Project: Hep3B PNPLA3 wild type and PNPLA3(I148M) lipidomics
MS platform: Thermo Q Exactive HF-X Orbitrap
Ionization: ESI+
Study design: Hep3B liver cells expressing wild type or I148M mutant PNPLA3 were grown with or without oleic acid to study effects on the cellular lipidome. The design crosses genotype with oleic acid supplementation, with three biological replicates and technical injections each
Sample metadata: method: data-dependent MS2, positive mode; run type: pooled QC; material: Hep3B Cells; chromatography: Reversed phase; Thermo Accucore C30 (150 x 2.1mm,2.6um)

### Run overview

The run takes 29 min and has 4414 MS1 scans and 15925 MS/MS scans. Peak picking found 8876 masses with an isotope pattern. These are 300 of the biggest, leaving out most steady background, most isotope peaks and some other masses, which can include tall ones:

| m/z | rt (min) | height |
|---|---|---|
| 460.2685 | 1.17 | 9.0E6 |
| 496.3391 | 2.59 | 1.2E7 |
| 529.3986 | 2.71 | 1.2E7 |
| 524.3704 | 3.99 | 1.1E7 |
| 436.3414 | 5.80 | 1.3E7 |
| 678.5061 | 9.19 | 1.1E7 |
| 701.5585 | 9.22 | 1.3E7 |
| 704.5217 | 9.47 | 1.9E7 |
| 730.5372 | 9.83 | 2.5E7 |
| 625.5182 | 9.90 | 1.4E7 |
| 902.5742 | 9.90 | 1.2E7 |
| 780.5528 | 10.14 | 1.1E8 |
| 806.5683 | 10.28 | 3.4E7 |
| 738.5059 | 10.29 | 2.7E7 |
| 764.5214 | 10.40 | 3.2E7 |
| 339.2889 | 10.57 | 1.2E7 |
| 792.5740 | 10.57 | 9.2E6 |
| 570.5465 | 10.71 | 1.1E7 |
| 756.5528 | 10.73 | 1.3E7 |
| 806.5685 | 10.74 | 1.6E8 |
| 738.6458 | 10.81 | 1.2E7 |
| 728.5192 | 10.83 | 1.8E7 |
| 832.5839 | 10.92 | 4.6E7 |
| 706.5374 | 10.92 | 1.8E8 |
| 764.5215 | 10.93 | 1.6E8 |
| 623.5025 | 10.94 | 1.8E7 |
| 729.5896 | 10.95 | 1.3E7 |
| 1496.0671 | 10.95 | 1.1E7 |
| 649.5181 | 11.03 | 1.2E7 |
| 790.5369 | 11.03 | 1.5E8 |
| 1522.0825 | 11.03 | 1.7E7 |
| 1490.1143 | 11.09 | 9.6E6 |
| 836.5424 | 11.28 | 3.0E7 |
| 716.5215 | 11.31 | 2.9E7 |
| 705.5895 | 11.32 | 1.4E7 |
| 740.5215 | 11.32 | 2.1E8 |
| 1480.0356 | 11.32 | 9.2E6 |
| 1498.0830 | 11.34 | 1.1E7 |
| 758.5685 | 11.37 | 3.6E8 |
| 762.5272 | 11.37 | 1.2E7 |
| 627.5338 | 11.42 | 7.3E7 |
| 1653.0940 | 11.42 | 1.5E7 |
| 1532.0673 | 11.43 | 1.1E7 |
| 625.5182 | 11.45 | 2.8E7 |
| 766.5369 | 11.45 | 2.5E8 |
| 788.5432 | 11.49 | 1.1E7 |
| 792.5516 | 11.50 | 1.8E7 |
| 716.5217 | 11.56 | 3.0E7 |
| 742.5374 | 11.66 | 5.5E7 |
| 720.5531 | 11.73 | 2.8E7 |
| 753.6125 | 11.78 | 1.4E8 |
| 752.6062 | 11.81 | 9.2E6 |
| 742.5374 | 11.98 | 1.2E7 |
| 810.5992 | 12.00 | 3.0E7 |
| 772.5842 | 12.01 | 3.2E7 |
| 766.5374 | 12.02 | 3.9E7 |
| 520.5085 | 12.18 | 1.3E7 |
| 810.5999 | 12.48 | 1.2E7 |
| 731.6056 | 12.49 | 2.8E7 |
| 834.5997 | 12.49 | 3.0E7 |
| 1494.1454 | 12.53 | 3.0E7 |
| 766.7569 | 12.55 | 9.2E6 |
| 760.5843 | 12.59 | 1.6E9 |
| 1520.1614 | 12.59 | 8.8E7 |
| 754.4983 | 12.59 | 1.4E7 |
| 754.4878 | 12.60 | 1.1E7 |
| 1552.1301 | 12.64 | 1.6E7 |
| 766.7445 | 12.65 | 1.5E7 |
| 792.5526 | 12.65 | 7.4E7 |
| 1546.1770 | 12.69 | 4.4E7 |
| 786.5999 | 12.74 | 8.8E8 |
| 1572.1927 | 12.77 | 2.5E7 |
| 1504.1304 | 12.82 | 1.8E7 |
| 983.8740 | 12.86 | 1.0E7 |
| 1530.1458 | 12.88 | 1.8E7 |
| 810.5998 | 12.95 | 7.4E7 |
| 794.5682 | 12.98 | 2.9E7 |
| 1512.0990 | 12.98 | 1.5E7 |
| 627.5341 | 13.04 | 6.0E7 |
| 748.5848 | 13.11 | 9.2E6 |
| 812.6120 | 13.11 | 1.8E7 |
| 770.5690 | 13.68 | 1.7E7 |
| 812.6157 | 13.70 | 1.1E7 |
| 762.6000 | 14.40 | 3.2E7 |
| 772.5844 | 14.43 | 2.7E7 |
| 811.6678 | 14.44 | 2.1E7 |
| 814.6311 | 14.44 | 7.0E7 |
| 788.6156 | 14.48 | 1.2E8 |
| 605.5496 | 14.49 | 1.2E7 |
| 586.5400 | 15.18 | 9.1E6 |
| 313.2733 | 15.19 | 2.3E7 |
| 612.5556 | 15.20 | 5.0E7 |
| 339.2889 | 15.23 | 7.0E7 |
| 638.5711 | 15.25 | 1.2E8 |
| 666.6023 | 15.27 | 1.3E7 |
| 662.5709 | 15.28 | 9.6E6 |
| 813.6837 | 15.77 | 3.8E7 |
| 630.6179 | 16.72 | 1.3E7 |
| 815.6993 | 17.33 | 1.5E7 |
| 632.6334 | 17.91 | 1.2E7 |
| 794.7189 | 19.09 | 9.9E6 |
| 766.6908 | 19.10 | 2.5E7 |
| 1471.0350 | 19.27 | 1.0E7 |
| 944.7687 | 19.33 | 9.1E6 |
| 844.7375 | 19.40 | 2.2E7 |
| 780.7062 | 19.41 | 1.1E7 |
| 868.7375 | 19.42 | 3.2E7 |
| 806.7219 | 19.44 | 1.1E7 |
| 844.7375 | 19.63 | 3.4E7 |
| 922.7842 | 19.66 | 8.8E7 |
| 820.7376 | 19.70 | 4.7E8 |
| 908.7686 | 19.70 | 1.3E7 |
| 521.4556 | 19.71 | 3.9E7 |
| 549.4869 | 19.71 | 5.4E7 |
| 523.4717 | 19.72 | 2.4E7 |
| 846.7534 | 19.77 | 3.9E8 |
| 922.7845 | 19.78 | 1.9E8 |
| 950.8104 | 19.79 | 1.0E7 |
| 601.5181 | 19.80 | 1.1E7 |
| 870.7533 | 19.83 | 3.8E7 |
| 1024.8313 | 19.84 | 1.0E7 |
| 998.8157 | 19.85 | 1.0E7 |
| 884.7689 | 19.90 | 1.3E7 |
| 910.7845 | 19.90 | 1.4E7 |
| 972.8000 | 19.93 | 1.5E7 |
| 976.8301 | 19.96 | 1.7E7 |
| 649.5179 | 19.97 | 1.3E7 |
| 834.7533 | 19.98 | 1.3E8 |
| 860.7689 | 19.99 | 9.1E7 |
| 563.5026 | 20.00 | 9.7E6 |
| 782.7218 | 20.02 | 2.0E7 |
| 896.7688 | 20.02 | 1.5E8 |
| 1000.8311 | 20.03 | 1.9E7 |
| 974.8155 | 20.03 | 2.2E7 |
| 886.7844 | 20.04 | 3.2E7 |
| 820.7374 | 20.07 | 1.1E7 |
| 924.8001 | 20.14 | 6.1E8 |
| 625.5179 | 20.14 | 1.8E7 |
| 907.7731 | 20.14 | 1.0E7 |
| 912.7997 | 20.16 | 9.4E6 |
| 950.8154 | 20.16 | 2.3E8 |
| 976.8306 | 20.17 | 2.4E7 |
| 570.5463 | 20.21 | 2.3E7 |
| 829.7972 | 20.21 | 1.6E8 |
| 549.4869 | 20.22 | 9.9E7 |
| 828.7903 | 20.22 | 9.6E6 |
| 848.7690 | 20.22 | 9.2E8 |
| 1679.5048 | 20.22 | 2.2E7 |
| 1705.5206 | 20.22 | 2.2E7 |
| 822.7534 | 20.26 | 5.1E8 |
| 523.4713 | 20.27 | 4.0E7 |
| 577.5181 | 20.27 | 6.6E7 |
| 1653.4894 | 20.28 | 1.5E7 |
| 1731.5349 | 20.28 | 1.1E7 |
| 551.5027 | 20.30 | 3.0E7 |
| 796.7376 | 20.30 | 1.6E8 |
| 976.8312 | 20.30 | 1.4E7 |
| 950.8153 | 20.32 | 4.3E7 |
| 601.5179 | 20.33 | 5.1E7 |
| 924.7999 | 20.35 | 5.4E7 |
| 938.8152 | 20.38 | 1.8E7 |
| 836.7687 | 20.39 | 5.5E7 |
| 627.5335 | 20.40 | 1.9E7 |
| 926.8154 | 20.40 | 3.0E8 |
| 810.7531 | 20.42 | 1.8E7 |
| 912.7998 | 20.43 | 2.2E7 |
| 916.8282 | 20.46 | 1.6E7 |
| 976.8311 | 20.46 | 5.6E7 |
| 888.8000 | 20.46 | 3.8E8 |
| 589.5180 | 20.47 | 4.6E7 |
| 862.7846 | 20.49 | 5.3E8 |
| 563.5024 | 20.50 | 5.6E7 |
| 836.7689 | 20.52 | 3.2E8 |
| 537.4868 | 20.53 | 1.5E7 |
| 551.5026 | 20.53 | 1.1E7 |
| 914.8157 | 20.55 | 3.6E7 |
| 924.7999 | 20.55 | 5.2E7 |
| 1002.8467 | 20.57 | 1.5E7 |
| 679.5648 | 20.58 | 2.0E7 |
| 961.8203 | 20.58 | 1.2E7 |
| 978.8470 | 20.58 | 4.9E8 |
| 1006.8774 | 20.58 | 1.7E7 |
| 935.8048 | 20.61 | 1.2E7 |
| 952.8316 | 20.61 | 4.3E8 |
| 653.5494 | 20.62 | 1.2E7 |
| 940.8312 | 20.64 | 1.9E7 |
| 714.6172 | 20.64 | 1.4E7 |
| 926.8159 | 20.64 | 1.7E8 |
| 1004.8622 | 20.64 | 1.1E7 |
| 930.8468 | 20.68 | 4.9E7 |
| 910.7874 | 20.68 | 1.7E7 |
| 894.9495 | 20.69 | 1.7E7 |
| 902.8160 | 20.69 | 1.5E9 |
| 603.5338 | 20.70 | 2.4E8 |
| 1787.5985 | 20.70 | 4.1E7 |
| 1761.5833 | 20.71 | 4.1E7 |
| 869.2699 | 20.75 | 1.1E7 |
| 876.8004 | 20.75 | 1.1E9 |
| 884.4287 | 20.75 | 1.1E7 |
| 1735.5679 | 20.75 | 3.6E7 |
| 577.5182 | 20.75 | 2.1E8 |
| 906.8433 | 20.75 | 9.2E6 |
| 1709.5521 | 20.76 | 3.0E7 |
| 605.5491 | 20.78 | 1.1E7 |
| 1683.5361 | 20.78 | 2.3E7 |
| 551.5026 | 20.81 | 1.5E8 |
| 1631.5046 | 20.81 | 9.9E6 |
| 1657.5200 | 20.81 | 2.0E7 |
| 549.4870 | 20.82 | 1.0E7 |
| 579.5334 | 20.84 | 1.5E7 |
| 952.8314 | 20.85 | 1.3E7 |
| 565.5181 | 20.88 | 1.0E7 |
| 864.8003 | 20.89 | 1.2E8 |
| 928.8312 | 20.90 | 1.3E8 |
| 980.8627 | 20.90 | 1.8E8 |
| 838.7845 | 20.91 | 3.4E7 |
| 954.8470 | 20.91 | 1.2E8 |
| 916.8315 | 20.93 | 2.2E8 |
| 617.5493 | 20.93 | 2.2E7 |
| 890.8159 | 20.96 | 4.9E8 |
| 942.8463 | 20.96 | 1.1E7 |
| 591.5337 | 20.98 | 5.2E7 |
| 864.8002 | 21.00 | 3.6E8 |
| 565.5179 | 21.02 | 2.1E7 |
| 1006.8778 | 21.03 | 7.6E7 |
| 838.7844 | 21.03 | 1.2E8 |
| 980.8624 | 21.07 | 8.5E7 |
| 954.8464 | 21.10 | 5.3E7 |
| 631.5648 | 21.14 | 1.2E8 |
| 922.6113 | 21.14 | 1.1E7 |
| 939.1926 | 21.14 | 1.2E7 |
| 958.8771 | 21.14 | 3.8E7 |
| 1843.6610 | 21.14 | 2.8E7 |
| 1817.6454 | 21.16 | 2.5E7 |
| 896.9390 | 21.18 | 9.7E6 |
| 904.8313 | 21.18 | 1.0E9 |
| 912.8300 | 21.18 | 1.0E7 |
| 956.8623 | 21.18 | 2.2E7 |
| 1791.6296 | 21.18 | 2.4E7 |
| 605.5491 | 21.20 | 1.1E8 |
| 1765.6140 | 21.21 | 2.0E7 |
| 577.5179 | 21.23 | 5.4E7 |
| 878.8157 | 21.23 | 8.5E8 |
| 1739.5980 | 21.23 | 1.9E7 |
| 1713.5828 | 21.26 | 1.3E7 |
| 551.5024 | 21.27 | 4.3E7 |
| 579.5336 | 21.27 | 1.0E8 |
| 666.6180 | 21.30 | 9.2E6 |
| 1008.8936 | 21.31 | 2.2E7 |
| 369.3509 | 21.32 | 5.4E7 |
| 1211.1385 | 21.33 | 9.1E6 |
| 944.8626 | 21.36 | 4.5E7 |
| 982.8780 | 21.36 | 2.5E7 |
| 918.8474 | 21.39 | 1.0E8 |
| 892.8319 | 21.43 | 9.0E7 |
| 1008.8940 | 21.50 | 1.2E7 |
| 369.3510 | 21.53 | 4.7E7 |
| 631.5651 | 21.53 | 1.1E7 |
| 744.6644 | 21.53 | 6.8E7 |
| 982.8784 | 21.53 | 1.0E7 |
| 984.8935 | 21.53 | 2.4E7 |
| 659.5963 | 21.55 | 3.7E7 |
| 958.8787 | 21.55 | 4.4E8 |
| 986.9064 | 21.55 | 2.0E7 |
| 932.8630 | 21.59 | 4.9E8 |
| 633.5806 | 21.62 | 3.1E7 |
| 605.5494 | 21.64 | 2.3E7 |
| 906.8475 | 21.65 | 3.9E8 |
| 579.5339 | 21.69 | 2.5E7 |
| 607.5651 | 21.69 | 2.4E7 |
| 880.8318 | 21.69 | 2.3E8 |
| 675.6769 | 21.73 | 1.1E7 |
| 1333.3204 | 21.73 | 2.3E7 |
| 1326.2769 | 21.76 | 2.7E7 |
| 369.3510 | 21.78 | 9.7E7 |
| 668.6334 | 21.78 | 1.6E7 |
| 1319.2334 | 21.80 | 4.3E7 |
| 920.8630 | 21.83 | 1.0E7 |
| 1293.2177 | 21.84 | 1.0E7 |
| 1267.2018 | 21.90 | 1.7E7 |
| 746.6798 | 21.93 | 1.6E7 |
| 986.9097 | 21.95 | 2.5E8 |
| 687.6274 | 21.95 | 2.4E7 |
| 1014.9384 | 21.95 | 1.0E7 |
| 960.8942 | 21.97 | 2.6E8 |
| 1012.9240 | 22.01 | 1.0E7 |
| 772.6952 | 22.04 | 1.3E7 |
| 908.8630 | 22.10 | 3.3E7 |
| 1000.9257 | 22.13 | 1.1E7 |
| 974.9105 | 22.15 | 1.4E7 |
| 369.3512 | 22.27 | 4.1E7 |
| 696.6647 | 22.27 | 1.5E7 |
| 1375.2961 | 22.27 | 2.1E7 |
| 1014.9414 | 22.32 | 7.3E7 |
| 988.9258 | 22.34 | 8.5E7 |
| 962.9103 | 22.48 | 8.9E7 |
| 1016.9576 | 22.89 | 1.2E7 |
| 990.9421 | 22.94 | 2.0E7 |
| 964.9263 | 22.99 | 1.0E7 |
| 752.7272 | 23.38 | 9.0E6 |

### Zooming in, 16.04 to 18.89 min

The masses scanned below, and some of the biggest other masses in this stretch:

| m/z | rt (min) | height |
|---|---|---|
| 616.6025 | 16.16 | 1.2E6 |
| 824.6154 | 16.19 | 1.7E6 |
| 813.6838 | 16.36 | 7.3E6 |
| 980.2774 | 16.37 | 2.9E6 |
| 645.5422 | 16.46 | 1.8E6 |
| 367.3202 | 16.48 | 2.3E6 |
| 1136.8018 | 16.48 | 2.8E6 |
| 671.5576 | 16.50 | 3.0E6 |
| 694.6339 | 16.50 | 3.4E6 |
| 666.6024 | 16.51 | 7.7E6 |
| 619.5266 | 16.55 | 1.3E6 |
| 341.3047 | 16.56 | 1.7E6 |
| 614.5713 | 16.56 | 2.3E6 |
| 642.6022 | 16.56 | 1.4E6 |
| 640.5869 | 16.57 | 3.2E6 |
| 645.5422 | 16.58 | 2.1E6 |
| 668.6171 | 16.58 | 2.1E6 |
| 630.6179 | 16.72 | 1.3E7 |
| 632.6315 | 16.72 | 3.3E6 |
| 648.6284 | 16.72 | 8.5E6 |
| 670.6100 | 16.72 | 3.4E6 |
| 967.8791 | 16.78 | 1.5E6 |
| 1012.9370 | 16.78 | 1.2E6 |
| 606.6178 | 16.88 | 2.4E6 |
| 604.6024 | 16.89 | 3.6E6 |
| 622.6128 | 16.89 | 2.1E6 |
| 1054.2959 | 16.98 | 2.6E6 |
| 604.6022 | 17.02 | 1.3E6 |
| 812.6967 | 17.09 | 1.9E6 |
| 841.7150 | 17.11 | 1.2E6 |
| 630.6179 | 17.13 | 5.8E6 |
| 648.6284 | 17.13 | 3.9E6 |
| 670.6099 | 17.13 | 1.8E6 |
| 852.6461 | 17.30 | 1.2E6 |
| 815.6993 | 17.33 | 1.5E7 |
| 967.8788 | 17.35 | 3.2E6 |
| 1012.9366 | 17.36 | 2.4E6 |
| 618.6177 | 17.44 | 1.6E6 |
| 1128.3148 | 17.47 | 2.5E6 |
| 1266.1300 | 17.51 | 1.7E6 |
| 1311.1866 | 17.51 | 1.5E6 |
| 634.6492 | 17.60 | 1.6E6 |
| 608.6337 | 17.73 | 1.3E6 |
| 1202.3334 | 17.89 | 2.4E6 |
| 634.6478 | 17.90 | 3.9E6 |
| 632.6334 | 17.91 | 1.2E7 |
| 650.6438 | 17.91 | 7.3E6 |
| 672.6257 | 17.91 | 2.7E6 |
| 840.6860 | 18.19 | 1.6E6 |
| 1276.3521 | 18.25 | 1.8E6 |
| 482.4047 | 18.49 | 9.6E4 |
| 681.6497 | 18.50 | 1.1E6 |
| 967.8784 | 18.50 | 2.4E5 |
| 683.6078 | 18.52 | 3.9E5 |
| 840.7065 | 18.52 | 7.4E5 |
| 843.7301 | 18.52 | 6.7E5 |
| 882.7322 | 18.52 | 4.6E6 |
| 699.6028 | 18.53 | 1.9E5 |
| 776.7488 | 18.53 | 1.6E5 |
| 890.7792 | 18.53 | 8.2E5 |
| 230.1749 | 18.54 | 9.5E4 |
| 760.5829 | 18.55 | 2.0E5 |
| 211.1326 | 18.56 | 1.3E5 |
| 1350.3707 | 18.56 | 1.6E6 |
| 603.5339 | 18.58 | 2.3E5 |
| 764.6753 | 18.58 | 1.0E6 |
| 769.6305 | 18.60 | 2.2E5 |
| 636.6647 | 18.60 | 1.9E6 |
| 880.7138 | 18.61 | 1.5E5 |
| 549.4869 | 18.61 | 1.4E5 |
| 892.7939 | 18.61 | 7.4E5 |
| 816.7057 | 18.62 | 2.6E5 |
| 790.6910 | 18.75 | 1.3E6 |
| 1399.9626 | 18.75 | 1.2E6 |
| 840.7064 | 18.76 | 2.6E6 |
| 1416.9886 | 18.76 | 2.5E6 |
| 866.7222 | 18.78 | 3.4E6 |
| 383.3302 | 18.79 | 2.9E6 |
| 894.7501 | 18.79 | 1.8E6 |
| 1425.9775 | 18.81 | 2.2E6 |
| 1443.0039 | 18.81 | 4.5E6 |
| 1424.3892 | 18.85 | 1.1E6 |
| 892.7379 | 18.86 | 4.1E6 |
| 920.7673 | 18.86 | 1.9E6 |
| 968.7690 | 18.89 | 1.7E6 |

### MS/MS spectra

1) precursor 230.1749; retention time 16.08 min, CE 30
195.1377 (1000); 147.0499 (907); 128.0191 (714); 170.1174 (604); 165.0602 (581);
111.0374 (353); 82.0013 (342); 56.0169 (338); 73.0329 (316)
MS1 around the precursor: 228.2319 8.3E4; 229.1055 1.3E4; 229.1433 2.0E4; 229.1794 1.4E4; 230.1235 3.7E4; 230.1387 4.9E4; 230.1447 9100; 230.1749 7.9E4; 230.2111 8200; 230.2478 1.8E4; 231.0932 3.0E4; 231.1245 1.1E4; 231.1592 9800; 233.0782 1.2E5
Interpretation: Ion formula C12H24NO3+; adduct and structure open. Much of the strong signal is not assigned to this ion. The spectrum may be mixed.

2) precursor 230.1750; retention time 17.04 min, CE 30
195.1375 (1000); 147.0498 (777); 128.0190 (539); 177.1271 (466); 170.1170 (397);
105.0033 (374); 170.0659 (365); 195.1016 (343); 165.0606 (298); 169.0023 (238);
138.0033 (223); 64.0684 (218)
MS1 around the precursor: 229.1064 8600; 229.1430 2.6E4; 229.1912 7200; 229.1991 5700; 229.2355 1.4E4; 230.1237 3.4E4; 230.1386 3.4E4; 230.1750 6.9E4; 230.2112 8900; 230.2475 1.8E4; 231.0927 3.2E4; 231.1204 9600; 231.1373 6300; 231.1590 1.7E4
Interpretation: Best ion formula, uncertain: C12H24NO3+. Much of the strong signal is not assigned to this ion. The spectrum may be mixed.

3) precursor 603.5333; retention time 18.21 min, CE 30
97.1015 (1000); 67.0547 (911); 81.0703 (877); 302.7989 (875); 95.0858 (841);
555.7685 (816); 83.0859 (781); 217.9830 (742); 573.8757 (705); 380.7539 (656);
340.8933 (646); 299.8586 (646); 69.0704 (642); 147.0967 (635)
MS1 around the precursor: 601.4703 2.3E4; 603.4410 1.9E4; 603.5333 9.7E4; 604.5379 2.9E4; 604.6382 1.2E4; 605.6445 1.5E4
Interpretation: Best ion formula, uncertain: C39H71O4+.

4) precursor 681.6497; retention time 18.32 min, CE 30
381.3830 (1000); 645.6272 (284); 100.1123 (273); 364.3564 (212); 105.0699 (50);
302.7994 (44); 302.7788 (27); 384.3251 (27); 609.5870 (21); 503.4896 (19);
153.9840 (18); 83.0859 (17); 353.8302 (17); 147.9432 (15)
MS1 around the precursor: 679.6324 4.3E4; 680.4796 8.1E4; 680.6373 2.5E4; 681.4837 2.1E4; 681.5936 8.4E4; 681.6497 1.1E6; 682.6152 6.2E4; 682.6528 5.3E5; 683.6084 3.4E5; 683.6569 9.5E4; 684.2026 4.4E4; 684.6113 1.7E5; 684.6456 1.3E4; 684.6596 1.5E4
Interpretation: Ion formula C42H85N2O4+; adduct and structure open.

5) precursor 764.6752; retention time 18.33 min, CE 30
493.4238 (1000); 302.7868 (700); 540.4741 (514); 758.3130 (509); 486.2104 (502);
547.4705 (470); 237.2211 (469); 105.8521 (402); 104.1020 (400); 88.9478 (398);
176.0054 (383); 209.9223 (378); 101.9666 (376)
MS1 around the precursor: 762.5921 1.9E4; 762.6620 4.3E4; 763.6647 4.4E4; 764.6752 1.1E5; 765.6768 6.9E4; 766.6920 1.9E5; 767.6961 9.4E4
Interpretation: Level 3: TG 44:2 | C47H86O6 | [M+NH4]+. Only the total of carbons and double bonds is known.
Peak formulas, by exact mass: 237.2211 C16H29O+

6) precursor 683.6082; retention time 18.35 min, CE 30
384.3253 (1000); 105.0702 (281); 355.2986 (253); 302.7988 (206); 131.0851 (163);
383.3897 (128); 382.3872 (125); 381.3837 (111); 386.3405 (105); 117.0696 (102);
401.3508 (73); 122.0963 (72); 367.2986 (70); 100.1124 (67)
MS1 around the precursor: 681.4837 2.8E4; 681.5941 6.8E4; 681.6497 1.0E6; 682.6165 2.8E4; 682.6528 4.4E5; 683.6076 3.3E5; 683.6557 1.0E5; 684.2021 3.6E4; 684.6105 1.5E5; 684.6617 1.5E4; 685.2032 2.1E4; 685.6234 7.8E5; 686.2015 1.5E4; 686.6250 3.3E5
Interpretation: Ranked ion formulas (unconfirmed): C42H84O4P+, score 0.14. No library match.

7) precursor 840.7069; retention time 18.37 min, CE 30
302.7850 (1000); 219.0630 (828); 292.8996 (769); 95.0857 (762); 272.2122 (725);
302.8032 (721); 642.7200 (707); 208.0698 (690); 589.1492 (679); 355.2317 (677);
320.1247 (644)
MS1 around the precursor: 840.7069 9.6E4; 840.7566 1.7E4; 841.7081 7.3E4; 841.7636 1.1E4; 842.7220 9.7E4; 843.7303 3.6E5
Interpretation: Best ion formula, uncertain: C53H94NO6+. Much of the strong signal is not assigned to this ion.

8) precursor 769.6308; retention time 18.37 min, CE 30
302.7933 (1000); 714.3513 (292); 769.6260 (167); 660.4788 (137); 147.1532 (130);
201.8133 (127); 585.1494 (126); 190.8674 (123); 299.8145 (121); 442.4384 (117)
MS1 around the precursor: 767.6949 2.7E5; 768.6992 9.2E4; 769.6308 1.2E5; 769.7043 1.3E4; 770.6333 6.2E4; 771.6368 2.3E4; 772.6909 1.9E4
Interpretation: Appears at about the same time as scan 5, and together they fit one molecule, C47H86O6, as [M+NH4]+ there and [M+Na]+ here. That would make the ion C47H86NaO6+.

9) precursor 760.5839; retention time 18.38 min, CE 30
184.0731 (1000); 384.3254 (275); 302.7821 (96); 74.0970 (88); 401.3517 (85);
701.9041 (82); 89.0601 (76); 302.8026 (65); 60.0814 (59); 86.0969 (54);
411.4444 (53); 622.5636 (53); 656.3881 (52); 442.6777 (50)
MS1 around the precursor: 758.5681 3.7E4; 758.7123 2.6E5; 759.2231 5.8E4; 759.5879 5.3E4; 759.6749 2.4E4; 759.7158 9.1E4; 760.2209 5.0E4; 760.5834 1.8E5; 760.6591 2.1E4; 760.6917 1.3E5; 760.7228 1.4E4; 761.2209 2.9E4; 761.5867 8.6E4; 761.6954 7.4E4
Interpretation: Likely formula C42H82NO8P ([M+H]+, ion C42H83NO8P+). (p = 0.99). Class: Glycerophospholipids.
Peak formulas, by exact mass: 184.0731 C5H15NO4P+; 86.0969 C5H12N+; 74.0970 C4H12N+; 60.0814 C3H10N+

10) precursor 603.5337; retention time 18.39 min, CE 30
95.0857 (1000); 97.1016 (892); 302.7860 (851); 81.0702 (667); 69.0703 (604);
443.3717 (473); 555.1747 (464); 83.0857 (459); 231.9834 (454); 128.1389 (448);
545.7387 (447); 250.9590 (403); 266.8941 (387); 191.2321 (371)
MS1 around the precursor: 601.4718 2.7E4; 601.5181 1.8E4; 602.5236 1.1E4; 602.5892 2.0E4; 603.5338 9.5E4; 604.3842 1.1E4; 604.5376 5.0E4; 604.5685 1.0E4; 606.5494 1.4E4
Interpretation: Best ion formula, uncertain: C39H71O4+. Much of the strong signal is not assigned to this ion.

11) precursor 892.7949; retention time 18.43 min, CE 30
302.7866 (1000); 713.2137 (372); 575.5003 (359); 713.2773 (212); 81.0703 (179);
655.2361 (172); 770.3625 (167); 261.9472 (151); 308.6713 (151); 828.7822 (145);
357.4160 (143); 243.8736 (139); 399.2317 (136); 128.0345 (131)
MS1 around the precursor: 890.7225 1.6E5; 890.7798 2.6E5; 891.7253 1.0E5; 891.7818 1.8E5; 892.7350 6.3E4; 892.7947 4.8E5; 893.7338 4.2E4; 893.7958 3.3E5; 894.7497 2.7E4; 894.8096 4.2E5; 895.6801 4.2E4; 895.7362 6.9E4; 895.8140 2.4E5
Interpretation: Losses from the precursor: CH2O2 + H2O to 828.7822. No confident formula. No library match.

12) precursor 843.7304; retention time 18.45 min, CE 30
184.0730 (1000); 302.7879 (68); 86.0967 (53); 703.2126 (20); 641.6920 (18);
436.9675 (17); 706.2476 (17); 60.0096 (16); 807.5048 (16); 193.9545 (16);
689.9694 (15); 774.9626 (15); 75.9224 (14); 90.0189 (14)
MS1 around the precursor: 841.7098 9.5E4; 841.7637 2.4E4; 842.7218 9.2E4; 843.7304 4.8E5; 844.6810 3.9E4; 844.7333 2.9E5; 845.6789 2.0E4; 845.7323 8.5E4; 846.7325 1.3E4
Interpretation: sphingomyelin; SM 44:1;O2; C49H99N2O6P; [M+H]+.
Peak formulas, by exact mass: 184.0730 C5H15NO4P+; 86.0967 C5H12N+

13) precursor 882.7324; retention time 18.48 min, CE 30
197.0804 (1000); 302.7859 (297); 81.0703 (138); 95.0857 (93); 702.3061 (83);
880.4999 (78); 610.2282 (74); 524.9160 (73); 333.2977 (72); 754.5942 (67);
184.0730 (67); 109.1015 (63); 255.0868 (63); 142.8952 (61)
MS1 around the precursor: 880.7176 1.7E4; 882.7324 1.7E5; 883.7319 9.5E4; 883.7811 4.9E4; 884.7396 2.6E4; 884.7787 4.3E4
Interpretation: No confident formula. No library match.

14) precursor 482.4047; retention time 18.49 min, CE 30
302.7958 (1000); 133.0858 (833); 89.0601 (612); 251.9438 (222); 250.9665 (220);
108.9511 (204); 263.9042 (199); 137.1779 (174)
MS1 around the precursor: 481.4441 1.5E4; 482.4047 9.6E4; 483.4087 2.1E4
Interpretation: No confident formula. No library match.

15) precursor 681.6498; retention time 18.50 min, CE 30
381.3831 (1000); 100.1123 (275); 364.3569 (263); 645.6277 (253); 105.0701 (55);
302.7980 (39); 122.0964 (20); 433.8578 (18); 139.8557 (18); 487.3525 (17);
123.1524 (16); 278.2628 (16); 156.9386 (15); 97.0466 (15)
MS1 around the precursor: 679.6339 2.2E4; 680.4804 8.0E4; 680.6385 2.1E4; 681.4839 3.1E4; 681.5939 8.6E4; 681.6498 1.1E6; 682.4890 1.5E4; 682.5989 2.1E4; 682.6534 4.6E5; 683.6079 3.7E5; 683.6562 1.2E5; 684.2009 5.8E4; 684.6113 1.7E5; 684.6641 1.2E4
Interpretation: Ion formula C42H85N2O4+; adduct and structure open.

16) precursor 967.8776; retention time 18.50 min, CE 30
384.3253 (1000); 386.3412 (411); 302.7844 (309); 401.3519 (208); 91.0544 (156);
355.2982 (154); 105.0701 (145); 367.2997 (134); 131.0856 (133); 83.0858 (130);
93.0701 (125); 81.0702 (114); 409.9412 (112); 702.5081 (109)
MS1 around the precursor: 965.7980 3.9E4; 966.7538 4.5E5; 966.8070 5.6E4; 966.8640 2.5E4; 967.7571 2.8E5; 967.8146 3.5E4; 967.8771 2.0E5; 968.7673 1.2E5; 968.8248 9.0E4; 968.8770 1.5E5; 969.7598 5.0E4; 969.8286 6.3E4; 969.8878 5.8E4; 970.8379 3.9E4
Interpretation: No confident formula. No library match. The spectrum may be mixed.

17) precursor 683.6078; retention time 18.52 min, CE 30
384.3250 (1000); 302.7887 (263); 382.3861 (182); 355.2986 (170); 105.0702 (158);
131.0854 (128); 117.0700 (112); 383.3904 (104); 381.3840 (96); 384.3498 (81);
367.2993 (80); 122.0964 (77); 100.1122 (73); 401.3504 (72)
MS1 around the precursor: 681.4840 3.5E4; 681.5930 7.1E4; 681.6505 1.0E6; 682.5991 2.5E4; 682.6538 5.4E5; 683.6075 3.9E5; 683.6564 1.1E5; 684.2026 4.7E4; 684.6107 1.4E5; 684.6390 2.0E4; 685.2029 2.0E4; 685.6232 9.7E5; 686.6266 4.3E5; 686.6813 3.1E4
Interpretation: No confident formula. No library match.

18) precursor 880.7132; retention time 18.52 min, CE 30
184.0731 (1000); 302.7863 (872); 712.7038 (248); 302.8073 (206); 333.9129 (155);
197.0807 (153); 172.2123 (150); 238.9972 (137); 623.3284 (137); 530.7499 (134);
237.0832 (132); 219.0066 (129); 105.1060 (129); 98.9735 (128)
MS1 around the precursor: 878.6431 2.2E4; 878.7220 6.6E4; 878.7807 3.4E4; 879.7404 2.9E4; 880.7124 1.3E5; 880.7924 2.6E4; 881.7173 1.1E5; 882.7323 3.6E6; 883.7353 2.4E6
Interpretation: Level 3: PC O-44:4 | C52H98NO7P | [M+H]+.
Peak formulas, by exact mass: 219.0066 C7H8O6P+; 197.0807 C10H13O4+; 184.0731 C5H15NO4P+

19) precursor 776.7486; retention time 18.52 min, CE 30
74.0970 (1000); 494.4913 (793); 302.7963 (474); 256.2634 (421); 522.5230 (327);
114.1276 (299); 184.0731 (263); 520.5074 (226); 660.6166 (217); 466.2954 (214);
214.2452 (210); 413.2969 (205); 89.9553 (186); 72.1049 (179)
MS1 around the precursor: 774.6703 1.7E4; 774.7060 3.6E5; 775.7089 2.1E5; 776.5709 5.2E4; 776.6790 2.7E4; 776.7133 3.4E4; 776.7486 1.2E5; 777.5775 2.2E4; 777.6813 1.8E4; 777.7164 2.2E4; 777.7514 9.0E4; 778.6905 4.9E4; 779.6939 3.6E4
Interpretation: No confident formula. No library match.

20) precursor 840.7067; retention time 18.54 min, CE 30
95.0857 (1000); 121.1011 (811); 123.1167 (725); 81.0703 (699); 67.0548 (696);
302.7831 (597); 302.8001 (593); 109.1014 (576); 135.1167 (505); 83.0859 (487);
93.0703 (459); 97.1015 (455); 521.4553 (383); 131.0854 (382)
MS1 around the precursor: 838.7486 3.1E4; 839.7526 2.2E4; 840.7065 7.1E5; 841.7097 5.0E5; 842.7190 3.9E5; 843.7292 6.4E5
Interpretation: Best ion formula, uncertain: C53H94NO6+.
Peak formulas, by exact mass: 135.1167 C10H15+; 131.0854 C10H11+; 123.1167 C9H15+; 121.1011 C9H13+; 109.1014 C8H13+; 97.1015 C7H13+; 95.0857 C7H11+; 93.0703 C7H9+; 83.0859 C6H11+; 81.0703 C6H9+; 67.0548 C5H7+

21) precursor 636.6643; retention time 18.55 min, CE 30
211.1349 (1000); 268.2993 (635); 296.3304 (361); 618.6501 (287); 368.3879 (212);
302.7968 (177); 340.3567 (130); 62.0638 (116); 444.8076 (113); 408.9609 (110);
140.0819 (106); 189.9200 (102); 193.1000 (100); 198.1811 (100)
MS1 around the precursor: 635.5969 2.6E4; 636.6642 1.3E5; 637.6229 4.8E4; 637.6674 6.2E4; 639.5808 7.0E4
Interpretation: Best ion formula, uncertain: C42H86NO2+.

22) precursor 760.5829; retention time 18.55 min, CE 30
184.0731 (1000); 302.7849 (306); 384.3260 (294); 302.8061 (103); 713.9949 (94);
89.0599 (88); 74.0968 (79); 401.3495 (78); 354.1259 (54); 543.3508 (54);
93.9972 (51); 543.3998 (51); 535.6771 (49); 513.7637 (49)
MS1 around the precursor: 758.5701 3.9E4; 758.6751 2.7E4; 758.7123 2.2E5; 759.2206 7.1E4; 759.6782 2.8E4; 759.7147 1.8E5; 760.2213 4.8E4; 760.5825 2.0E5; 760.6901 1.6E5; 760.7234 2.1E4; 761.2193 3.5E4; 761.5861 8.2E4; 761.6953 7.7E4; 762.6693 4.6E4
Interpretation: Probably PC 34:1, C42H82NO8P, as [M+H]+. (p = 0.79) The spectrum may be mixed.
Peak formulas, by exact mass: 384.3260 C26H42NO+; 184.0731 C5H15NO4P+; 74.0968 C4H12N+

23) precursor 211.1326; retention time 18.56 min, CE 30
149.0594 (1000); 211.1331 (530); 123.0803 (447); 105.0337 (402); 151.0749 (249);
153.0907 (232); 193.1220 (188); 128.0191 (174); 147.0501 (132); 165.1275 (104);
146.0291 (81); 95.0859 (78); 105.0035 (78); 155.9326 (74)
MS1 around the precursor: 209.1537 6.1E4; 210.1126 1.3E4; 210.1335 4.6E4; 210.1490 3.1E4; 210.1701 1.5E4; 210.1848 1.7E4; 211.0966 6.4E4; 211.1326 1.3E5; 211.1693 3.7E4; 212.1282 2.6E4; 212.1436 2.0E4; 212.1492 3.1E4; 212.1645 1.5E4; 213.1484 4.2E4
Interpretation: Likely formula C12H18O3 ([M+H]+, ion C12H19O3+). (p = 0.86).
Peak formulas, by exact mass: 211.1331 C12H19O3+ (precursor); 193.1220 C12H17O2+ (loss of H2O); 165.1275 C11H17O+ (loss of CH2O2); 153.0907 C9H13O2+ (loss of C3H6O); 151.0749 C9H11O2+ (loss of C3H8O); 149.0594 C9H9O2+; 123.0803 C8H11O+ (loss of C4H8O2); 105.0337 C7H5O+; 95.0859 C7H11+ (loss of C5H8O3)

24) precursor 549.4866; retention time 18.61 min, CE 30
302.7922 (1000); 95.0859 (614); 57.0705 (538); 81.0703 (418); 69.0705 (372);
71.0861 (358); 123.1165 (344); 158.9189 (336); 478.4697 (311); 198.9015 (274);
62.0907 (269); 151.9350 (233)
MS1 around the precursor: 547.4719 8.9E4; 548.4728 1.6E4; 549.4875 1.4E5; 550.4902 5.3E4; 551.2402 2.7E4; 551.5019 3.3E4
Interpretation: No confident formula. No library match.

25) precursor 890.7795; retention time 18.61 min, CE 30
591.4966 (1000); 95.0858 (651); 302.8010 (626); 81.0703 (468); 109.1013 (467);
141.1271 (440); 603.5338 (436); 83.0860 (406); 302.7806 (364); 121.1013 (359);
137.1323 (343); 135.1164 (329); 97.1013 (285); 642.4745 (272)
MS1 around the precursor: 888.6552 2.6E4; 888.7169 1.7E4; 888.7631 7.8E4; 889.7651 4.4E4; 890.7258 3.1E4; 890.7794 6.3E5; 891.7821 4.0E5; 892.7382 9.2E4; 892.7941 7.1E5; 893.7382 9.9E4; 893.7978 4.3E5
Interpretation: Best ion formula, uncertain: C55H104NO7+.

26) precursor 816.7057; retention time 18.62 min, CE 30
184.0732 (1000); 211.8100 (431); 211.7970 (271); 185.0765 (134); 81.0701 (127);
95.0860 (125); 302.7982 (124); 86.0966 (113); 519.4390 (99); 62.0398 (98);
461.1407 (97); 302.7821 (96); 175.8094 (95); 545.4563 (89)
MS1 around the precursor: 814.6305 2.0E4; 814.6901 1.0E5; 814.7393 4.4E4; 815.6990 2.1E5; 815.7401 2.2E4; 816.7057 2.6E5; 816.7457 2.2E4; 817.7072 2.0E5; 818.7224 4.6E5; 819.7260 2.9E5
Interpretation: No confident formula. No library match.

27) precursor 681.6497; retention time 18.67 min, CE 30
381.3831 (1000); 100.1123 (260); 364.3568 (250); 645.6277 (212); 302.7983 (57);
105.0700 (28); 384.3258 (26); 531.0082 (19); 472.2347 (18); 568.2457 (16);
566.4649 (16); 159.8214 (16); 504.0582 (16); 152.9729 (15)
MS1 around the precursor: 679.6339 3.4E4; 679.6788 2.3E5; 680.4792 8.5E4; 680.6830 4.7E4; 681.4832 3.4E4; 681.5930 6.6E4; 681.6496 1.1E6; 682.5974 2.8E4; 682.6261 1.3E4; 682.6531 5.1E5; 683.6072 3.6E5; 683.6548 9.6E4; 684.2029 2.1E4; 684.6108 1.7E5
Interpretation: Ion formula C42H85N2O4+; adduct and structure open.

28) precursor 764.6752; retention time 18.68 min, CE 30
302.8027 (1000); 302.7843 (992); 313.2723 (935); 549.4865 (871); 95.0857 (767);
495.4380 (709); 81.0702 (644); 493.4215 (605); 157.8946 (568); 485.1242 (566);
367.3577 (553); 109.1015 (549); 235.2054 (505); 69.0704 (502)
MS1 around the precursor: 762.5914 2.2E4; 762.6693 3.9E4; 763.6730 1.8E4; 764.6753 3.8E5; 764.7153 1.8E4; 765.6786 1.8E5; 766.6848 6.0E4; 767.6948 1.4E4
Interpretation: Best ion formula, uncertain: C47H90NO6+.

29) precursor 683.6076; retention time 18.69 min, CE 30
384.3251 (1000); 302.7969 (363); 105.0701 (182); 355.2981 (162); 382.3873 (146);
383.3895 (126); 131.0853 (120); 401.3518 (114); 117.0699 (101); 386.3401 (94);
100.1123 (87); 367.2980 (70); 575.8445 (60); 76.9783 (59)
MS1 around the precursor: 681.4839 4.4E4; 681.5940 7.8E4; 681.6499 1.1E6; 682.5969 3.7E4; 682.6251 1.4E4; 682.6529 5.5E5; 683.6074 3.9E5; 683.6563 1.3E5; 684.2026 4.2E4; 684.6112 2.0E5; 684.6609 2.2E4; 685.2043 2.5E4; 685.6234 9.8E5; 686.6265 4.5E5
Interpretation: No confident formula. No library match.

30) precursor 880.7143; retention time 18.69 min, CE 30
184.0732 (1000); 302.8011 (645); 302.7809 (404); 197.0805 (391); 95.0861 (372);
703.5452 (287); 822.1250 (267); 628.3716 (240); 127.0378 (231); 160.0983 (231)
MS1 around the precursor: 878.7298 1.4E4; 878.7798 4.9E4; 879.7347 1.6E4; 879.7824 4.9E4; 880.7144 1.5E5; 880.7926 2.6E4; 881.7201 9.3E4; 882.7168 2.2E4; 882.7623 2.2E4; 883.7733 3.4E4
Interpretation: Lipid: PC O-44:4 (C52H98NO7P, [M+H]+).
Peak formulas, by exact mass: 197.0805 C10H13O4+; 184.0732 C5H15NO4P+; 95.0861 C7H11+

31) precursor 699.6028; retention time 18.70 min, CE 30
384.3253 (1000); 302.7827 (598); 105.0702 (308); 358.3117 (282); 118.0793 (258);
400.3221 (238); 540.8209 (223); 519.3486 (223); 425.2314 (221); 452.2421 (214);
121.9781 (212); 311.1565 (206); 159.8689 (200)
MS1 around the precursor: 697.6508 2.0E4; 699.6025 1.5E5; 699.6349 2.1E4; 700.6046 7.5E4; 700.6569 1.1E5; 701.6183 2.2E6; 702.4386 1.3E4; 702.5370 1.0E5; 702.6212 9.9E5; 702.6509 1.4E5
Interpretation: Best ion formula, uncertain: C44H84KO3+. This ion alone may not settle the call. Much of the strong signal is not assigned to this ion.

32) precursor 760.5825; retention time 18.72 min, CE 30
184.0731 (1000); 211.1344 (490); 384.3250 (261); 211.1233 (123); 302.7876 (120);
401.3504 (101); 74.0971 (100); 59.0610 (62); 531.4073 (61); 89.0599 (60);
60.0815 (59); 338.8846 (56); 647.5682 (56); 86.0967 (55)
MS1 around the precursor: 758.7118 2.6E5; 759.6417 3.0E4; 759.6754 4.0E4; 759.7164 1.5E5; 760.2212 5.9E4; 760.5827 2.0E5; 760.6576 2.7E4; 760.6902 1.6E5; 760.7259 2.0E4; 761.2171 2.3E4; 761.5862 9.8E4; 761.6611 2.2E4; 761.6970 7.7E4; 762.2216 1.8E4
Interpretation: Likely formula C42H82NO8P ([M+H]+, ion C42H83NO8P+). (p = 0.74) The spectrum may be mixed.
Peak formulas, by exact mass: 184.0731 C5H15NO4P+; 86.0967 C5H12N+; 74.0971 C4H12N+; 60.0815 C3H10N+

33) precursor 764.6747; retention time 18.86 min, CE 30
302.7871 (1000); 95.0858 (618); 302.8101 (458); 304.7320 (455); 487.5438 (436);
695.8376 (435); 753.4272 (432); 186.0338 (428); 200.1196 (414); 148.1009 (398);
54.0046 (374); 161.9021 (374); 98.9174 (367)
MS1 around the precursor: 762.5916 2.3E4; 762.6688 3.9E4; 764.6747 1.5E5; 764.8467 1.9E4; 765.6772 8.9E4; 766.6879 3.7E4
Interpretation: Best ion formula, uncertain: C47H90NO6+. This scan alone may not settle the call. Much of the strong signal is not assigned to this ion.

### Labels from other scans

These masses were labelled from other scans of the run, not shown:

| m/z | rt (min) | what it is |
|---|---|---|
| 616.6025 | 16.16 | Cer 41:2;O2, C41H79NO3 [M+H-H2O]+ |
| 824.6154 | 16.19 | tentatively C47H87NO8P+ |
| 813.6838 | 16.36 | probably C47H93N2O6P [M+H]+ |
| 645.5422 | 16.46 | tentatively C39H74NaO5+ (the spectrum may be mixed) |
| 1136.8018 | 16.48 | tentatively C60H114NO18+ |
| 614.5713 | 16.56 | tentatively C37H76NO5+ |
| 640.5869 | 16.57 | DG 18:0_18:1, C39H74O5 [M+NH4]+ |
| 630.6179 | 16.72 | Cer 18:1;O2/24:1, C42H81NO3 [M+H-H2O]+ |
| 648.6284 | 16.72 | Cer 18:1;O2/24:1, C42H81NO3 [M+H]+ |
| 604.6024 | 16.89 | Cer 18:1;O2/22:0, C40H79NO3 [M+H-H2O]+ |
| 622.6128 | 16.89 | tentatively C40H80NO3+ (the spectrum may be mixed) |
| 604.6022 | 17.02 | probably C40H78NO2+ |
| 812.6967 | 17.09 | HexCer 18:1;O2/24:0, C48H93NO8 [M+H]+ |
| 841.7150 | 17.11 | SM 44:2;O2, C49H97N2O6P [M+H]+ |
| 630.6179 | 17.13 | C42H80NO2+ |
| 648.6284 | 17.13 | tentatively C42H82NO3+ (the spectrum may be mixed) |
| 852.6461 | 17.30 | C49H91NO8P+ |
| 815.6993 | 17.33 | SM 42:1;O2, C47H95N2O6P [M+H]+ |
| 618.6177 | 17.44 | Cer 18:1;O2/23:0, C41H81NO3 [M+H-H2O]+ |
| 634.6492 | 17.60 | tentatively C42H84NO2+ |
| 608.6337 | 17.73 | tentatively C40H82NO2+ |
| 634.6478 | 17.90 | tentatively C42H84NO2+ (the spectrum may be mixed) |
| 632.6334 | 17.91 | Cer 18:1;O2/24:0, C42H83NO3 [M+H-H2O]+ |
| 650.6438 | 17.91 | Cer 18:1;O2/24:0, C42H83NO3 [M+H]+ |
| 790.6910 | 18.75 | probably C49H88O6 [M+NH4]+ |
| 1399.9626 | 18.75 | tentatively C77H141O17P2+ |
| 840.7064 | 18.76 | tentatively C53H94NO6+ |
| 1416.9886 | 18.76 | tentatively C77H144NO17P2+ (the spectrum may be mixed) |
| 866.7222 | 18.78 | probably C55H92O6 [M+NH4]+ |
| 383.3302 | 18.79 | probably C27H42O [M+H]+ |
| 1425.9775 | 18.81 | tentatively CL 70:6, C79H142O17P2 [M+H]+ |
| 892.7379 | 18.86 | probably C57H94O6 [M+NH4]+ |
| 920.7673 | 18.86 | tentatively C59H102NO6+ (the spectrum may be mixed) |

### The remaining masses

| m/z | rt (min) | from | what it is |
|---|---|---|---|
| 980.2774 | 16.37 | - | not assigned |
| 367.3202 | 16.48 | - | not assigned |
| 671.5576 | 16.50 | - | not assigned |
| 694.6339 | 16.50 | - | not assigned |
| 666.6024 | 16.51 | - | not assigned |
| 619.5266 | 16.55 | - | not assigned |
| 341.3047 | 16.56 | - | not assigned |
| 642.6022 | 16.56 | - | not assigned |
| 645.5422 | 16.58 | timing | probably [M+Na]+ of the molecule that gives 640.5869 (DG 18:0_18:1) |
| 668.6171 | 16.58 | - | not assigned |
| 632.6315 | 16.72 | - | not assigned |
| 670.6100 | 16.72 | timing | probably [M+Na]+ of the molecule that gives 648.6284 (Cer 18:1;O2/24:1) |
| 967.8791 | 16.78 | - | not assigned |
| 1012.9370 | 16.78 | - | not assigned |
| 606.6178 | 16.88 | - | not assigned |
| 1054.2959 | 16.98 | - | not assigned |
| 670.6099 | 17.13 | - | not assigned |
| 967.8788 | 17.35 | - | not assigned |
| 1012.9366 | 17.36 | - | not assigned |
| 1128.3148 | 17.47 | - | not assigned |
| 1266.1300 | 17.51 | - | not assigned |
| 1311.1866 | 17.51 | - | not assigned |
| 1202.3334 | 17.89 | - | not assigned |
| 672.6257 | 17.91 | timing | probably [M+Na]+ of the molecule that gives 650.6438 (Cer 18:1;O2/24:0) |
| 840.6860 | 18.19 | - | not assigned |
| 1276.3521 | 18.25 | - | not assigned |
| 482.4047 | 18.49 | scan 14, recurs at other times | not assigned (perhaps background, or a peak's tail) |
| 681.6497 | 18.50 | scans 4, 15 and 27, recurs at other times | probably C42H85N2O4+ (perhaps background, or a peak's tail) |
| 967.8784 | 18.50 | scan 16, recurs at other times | not assigned (perhaps background, or a peak's tail) |
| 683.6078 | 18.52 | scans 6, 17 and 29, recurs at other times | not assigned (perhaps background, or a peak's tail) |
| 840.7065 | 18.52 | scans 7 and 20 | tentatively C53H94NO6+ (the spectrum may be mixed) |
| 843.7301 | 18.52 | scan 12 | SM 44:1;O2, C49H99N2O6P [M+H]+ |
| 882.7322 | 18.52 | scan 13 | not assigned |
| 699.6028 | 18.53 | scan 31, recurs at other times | tentatively C44H84KO3+ (the spectrum may be mixed) (perhaps background, or a peak's tail) |
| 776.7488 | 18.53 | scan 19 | not assigned |
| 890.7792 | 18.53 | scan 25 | tentatively C55H104NO7+ |
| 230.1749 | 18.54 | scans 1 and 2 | probably C12H24NO3+ (the spectrum may be mixed) |
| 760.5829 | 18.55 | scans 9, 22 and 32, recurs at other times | likely PC 34:1, C42H82NO8P [M+H]+ (the spectrum may be mixed) (perhaps background, or a peak's tail) |
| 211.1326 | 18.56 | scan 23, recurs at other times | probably C12H18O3 [M+H]+ (perhaps background, or a peak's tail) |
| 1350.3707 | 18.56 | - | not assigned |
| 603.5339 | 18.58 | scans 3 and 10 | tentatively C39H71O4+ |
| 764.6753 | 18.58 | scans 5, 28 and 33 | TG 44:2, C47H86O6 [M+NH4]+ |
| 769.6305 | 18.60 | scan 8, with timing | probably [M+Na]+ of the molecule that gives 764.6753 (TG 44:2) |
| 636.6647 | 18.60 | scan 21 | tentatively C42H86NO2+ |
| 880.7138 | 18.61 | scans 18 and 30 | PC O-44:4, C52H98NO7P [M+H]+ |
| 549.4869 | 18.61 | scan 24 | not assigned |
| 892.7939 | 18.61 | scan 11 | not assigned |
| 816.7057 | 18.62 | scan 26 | not assigned |
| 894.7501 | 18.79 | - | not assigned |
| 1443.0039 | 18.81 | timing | probably [M+NH4]+ of the molecule that gives 1425.9775 (tentatively CL 70:6) |
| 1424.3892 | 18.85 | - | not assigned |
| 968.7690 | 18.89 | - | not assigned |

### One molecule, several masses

- At 16.57 min, 2 masses probably come from one molecule, DG 18:0_18:1 (C39H74O5): 640.5869 [M+NH4]+ and 645.5422 [M+Na]+.
- At 16.72 min, 2 masses probably come from one molecule, Cer 18:1;O2/24:1 (C42H81NO3): 648.6284 [M+H]+ and 670.6100 [M+Na]+.
- At 17.91 min, 2 masses probably come from one molecule, Cer 18:1;O2/24:0 (C42H83NO3): 650.6438 [M+H]+ and 672.6257 [M+Na]+.
- At 18.58 min, 2 masses probably come from one molecule, TG 44:2 (C47H86O6): 764.6753 [M+NH4]+ and 769.6305 [M+Na]+.
- At 18.81 min, 2 masses probably come from one molecule, tentatively CL 70:6 (C79H142O17P2): 1425.9775 [M+H]+ and 1443.0039 [M+NH4]+.